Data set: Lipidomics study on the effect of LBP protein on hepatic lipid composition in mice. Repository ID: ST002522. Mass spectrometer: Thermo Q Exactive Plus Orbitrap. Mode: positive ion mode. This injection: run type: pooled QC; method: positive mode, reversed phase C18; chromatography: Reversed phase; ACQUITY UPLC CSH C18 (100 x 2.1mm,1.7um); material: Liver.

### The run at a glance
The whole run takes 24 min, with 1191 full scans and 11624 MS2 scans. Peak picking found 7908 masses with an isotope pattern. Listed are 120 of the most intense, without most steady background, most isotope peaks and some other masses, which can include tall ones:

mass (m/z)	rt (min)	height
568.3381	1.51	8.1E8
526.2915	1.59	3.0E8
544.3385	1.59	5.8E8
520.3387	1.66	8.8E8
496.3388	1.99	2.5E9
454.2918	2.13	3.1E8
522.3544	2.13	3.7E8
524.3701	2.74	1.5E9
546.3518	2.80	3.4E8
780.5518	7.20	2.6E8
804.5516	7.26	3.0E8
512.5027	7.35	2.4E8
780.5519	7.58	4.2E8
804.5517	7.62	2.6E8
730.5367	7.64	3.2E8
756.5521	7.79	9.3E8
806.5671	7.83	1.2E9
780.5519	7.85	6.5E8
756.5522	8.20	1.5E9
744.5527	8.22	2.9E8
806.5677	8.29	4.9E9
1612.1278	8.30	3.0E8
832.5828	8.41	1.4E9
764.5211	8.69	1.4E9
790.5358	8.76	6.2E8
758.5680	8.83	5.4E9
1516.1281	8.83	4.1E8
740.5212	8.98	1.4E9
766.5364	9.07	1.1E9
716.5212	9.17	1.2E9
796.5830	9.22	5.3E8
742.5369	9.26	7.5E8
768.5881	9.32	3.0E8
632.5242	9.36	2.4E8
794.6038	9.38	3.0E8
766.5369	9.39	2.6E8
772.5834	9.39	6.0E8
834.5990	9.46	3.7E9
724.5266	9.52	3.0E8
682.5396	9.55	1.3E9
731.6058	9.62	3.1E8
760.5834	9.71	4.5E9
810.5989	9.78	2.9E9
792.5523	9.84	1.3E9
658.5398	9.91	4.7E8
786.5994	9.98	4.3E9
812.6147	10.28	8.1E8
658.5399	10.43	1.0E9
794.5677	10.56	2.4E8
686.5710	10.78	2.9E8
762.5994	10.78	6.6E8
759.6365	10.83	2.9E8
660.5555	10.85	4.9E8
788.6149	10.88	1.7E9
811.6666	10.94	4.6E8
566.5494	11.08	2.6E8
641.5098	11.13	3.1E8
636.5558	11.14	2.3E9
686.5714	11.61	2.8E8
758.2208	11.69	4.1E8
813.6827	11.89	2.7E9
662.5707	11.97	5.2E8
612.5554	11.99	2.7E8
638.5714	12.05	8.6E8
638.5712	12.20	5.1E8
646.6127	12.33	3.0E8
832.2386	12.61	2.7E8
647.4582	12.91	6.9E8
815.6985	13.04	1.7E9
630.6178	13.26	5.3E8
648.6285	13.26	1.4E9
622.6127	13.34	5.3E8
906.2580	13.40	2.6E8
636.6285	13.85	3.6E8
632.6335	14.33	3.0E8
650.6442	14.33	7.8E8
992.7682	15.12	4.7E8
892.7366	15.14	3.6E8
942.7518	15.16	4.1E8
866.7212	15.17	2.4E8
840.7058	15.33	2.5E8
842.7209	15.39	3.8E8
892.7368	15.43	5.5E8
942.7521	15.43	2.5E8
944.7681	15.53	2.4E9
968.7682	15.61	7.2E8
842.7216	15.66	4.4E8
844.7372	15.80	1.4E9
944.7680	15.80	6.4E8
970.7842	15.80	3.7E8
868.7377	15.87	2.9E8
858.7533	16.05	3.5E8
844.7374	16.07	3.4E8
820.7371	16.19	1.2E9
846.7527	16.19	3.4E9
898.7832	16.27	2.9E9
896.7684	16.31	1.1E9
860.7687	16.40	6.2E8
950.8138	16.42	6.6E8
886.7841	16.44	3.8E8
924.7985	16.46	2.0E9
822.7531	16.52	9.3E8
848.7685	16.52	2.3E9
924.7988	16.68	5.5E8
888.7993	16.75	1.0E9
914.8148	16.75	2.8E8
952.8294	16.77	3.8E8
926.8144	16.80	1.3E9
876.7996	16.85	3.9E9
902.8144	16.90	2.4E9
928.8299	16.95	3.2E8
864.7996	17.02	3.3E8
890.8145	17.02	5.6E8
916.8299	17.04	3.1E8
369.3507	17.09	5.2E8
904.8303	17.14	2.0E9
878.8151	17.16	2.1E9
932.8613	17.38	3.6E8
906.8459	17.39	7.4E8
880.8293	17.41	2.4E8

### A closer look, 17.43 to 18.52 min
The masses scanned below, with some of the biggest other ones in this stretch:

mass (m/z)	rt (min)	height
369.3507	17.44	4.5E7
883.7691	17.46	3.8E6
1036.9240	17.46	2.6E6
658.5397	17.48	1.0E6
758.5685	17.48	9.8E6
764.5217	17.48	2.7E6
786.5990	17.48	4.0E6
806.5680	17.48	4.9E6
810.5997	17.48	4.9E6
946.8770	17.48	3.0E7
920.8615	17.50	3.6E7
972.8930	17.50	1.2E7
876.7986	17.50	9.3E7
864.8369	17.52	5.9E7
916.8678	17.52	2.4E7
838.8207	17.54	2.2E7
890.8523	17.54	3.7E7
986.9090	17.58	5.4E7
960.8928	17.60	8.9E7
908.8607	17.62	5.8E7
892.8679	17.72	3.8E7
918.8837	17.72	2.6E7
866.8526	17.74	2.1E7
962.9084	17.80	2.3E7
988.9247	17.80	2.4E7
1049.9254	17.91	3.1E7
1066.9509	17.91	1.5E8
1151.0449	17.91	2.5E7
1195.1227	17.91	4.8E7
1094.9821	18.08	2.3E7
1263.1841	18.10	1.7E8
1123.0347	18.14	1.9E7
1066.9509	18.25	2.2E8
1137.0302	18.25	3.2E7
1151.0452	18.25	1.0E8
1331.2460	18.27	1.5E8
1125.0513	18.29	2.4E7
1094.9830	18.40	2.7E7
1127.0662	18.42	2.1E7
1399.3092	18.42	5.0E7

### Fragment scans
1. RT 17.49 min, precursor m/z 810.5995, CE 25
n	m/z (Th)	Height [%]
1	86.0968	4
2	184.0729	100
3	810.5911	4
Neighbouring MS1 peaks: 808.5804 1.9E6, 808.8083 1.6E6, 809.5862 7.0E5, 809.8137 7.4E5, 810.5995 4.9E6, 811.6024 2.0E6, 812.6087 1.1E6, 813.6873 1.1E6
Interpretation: Fragments are those of a phosphatidylcholine. Mass fits PC 38:4, C46H84NO8P, as [M+H]+. Only the total of carbons and double bonds is known.
Peak assignments:
86.0968: C5H12N+
184.0729: C5H15NO4P+

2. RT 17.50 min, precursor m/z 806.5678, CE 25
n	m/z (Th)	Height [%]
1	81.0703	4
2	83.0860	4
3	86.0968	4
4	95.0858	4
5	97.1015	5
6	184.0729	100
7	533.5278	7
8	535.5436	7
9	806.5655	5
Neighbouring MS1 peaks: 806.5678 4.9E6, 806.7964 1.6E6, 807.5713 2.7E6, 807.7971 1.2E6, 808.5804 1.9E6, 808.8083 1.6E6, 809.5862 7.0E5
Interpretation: [M+H]+ of PC 38:6, C46H80NO8P (rule-based lipid annotation).
Peak assignments:
81.0703: C6H9+
86.0968: C5H12N+
95.0858: C7H11+
97.1015: C7H13+
184.0729: C5H15NO4P+
806.5655: C46H81NO8P+ (precursor)

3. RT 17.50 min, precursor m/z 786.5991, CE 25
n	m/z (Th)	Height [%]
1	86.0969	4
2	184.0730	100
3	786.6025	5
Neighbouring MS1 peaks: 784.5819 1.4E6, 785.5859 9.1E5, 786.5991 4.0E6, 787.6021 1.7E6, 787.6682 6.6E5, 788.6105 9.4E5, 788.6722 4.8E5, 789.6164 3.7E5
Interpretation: Ion formula C44H85NO8P+; adduct and structure open. Class: Glycerophospholipids.
Peak assignments:
184.0730: C5H15NO4P+
786.6025: C44H85NO8P+ (precursor)

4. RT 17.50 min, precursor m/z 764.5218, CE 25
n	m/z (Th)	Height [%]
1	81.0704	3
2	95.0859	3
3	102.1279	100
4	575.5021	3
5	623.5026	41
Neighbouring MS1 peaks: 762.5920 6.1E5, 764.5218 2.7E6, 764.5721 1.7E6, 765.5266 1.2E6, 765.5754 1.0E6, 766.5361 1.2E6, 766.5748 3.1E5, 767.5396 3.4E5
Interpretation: [M+H]+ of PE 38:6, C43H74NO8P (rule-based lipid annotation). Only the total of carbons and double bonds is known.
Peak assignments:
102.1279: C6H16N+

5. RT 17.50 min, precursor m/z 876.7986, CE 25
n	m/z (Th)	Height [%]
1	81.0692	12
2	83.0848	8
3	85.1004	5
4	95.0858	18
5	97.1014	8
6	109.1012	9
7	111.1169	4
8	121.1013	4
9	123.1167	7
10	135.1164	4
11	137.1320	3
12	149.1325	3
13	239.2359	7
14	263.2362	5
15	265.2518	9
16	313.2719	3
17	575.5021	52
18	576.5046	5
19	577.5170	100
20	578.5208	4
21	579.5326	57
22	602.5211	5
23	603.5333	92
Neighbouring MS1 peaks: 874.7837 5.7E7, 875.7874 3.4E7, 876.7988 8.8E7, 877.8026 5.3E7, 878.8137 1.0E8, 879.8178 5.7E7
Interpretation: triacylglycerol; TG 52:2; C55H102O6; [M+NH4]+.
Peak assignments:
81.0692: C6H9+
83.0848: C6H11+
85.1004: C6H13+
95.0858: C7H11+
97.1014: C7H13+
109.1012: C8H13+
123.1167: C9H15+
575.5021: C37H67O4+

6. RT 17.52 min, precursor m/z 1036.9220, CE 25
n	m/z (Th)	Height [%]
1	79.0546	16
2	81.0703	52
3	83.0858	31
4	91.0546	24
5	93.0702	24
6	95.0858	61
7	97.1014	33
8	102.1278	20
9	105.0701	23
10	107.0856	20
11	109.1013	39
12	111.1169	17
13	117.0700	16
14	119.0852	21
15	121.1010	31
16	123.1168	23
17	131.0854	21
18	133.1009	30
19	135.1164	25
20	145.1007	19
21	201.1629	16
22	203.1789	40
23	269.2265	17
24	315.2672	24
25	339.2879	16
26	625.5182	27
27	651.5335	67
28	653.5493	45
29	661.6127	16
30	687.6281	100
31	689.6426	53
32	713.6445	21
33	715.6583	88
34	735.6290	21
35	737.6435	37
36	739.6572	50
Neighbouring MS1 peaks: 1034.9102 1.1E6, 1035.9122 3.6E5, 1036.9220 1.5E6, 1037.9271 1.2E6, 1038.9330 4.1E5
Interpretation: Ion formula C67H122NO6+; adduct and structure open. Class: Glycerolipids.
Peak assignments:
79.0546: C6H7+
81.0703: C6H9+
83.0858: C6H11+
91.0546: C7H7+
93.0702: C7H9+
95.0858: C7H11+
97.1014: C7H13+
105.0701: C8H9+
107.0856: C8H11+
109.1013: C8H13+
111.1169: C8H15+
117.0700: C9H9+
119.0852: C9H11+
121.1010: C9H13+
123.1168: C9H15+
131.0854: C10H11+
133.1009: C10H13+
135.1164: C10H15+
145.1007: C11H13+
203.1789: C15H23+
269.2265: C20H29+
625.5182: C41H69O4+
651.5335: C43H71O4+
653.5493: C43H73O4+
661.6127: C43H81O4+
687.6281: C45H83O4+
713.6445: C47H85O4+
715.6583: C47H87O4+
735.6290: C49H83O4+
737.6435: C49H85O4+

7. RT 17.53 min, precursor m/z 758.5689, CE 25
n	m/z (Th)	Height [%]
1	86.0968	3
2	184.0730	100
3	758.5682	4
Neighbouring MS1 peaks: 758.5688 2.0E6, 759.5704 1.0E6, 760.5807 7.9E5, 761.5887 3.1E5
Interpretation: Lipid PC 34:2 (C42H80NO8P, [M+H]+); chains and positions are not fixed.
Peak assignments:
184.0730: C5H15NO4P+
758.5682: C42H81NO8P+ (precursor)

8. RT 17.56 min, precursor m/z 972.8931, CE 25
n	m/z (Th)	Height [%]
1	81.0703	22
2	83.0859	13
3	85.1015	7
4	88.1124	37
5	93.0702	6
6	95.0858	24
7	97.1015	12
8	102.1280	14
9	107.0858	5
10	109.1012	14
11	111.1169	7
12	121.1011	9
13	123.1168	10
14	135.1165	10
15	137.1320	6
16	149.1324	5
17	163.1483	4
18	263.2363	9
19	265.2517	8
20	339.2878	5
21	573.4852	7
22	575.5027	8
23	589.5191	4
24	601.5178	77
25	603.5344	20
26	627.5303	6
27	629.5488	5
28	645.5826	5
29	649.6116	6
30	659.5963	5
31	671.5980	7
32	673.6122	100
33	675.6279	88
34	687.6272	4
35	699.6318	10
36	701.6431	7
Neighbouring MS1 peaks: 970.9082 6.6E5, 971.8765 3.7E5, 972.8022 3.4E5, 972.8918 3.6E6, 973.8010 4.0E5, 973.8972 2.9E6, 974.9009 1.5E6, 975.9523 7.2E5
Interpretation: Ion formula C62H118NO6+; adduct and structure open. Class: Glycerolipids.
Peak assignments:
81.0703: C6H9+
83.0859: C6H11+
85.1015: C6H13+
93.0702: C7H9+
95.0858: C7H11+
97.1015: C7H13+
107.0858: C8H11+
109.1012: C8H13+
111.1169: C8H15+
121.1011: C9H13+
123.1168: C9H15+
135.1165: C10H15+
137.1320: C10H17+
149.1324: C11H17+
163.1483: C12H19+
575.5027: C37H67O4+
589.5191: C38H69O4+
601.5178: C39H69O4+
603.5344: C39H71O4+
645.5826: C42H77O4+
649.6116: C42H81O4+
659.5963: C43H79O4+
671.5980: C44H79O4+
673.6122: C44H81O4+
675.6279: C44H83O4+
687.6272: C45H83O4+
699.6318: C46H83O4+
701.6431: C46H85O4+

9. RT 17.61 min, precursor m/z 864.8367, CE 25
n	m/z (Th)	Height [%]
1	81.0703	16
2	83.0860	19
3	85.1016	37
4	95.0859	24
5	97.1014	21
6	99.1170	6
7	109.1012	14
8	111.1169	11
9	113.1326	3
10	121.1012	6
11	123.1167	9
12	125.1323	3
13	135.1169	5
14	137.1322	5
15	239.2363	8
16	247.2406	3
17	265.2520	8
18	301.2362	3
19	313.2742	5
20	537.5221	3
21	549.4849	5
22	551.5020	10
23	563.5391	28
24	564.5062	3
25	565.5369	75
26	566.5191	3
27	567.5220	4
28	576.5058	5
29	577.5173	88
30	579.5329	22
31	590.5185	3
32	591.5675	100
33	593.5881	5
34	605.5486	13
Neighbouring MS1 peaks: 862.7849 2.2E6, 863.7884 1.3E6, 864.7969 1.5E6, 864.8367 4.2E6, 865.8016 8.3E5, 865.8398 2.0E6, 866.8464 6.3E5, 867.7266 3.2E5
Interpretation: Ion formula C55H110NO5+; adduct and structure open.

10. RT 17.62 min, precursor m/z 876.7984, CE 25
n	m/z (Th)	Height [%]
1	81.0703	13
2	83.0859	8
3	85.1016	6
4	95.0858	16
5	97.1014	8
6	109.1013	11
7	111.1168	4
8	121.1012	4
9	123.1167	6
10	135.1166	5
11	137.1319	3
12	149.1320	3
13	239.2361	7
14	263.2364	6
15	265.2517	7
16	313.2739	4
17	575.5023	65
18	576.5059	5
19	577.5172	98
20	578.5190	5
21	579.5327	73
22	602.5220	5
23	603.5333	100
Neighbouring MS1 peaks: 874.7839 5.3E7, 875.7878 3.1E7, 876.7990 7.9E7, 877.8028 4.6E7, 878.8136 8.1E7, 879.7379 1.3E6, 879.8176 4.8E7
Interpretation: Level 3: TG 52:2 | C55H102O6 | [M+NH4]+.
Peak assignments:
81.0703: C6H9+
83.0859: C6H11+
85.1016: C6H13+
95.0858: C7H11+
97.1014: C7H13+
109.1013: C8H13+
111.1168: C8H15+
121.1012: C9H13+
123.1167: C9H15+
135.1166: C10H15+
263.2364: C18H31O+
575.5023: C37H67O4+

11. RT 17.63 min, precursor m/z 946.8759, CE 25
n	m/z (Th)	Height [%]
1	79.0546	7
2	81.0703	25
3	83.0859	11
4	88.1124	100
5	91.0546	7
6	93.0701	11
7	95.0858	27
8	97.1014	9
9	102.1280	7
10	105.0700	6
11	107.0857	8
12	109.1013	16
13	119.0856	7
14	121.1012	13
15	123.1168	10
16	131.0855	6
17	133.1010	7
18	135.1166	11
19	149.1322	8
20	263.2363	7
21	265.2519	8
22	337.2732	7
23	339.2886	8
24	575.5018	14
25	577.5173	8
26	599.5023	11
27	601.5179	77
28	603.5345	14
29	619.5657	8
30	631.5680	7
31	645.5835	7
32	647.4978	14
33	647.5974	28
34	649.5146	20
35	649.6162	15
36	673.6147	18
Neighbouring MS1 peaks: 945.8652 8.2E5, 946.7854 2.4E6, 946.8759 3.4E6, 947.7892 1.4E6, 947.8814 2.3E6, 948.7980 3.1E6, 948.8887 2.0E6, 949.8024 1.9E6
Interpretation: Ion formula C60H116NO6+; adduct and structure open. Class: Glycerolipids. A better scan would help confirm this.
Peak assignments:
79.0546: C6H7+
81.0703: C6H9+
83.0859: C6H11+
91.0546: C7H7+
93.0701: C7H9+
95.0858: C7H11+
97.1014: C7H13+
105.0700: C8H9+
107.0857: C8H11+
109.1013: C8H13+
119.0856: C9H11+
121.1012: C9H13+
123.1168: C9H15+
131.0855: C10H11+
133.1010: C10H13+
135.1166: C10H15+
149.1322: C11H17+
337.2732: C21H37O3+
339.2886: C21H39O3+
603.5345: C39H71O4+
619.5657: C40H75O4+
631.5680: C41H75O4+
645.5835: C42H77O4+
647.5974: C42H79O4+
649.6162: C42H81O4+
673.6147: C44H81O4+

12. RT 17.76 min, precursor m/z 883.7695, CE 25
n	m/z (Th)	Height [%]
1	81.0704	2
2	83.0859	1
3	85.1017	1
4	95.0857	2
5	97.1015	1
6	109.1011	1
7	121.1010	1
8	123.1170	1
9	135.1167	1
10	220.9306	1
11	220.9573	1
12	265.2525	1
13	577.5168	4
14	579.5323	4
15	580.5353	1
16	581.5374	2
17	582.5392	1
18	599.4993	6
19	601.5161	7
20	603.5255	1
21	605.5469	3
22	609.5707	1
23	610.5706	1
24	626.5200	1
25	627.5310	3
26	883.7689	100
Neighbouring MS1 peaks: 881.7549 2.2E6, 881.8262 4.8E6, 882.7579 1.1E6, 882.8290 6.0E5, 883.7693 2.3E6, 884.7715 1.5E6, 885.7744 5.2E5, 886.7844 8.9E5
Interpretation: By mass alone: 135.1167 C10H15+, 123.1170 C9H15+, 121.1010 C9H13+, 109.1011 C8H13+, 97.1015 C7H13+, 95.0857 C7H11+, 85.1017 C6H13+, 83.0859 C6H11+, 81.0704 C6H9+. No confident formula. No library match.

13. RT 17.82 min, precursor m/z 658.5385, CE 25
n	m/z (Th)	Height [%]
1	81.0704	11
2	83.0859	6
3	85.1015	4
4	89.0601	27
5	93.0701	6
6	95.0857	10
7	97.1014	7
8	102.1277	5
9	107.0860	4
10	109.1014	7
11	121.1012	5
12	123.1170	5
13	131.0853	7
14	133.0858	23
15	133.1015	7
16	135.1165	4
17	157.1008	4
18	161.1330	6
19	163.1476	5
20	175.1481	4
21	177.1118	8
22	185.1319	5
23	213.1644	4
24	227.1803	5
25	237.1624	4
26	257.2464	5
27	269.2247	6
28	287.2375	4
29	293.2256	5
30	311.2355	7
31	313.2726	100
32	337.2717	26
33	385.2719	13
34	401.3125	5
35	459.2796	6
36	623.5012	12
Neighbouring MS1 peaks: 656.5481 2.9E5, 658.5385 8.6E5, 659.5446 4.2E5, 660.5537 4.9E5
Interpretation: Ion formula C41H72NO5+; adduct and structure open.

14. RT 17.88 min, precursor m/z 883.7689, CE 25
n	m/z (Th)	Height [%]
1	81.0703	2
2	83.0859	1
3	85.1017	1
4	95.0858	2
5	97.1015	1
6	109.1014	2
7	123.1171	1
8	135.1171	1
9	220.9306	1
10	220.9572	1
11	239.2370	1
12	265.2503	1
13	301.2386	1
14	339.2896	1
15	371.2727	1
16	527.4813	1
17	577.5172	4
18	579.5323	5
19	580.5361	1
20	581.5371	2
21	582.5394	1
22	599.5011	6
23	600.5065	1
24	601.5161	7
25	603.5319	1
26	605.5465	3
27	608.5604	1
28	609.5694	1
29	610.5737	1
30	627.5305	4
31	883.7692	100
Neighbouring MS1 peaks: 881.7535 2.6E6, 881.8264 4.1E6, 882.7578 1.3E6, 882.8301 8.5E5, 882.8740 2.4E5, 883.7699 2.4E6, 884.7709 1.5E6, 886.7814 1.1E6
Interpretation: By mass alone: 135.1171 C10H15+, 123.1171 C9H15+, 109.1014 C8H13+, 97.1015 C7H13+, 95.0858 C7H11+, 85.1017 C6H13+, 83.0859 C6H11+, 81.0703 C6H9+. No confident formula. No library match.

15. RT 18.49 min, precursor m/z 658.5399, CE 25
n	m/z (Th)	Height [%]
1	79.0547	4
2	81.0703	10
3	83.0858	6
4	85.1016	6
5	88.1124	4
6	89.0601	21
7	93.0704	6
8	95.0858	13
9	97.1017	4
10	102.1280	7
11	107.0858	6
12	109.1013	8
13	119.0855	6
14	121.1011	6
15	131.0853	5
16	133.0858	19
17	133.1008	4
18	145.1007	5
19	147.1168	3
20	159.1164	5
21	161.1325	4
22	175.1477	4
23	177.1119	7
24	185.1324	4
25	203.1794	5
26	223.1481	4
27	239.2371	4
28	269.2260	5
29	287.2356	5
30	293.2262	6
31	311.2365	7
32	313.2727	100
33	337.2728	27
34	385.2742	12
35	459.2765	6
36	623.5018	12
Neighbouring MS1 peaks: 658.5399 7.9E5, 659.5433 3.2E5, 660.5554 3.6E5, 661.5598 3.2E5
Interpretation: Ion formula C41H72NO5+; adduct and structure open.

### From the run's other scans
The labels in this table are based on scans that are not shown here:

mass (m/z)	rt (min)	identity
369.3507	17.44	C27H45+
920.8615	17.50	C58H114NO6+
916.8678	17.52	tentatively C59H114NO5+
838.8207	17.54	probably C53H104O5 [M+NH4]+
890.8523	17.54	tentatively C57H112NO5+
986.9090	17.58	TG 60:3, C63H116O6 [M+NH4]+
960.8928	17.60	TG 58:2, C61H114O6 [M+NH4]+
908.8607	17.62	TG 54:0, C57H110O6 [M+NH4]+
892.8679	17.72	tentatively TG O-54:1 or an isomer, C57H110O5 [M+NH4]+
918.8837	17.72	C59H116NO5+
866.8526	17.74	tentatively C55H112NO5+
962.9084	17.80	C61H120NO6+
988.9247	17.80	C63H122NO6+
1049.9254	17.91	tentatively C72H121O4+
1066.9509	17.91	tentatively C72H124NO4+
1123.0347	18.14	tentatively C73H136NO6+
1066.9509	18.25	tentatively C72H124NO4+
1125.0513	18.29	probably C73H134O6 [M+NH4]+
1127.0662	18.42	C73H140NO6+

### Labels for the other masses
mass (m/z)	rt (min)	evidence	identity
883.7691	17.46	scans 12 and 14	no label
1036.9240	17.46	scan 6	C67H122NO6+
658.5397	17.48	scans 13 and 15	probably C41H72NO5+
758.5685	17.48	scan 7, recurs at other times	PC 34:2, C42H80NO8P [M+H]+ (perhaps background, or a peak's tail)
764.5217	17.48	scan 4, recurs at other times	PE 38:6, C43H74NO8P [M+H]+ (perhaps background, or a peak's tail)
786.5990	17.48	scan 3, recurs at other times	C44H85NO8P+ (perhaps background, or a peak's tail)
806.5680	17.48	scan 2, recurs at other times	PC 38:6, C46H80NO8P [M+H]+ (perhaps background, or a peak's tail)
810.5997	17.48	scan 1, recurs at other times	PC 38:4, C46H84NO8P [M+H]+ (perhaps background, or a peak's tail)
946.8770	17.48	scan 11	probably C60H116NO6+
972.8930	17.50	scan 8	C62H118NO6+
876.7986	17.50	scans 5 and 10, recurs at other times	TG 52:2, C55H102O6 [M+NH4]+ (perhaps background, or a peak's tail)
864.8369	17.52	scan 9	probably C55H110NO5+
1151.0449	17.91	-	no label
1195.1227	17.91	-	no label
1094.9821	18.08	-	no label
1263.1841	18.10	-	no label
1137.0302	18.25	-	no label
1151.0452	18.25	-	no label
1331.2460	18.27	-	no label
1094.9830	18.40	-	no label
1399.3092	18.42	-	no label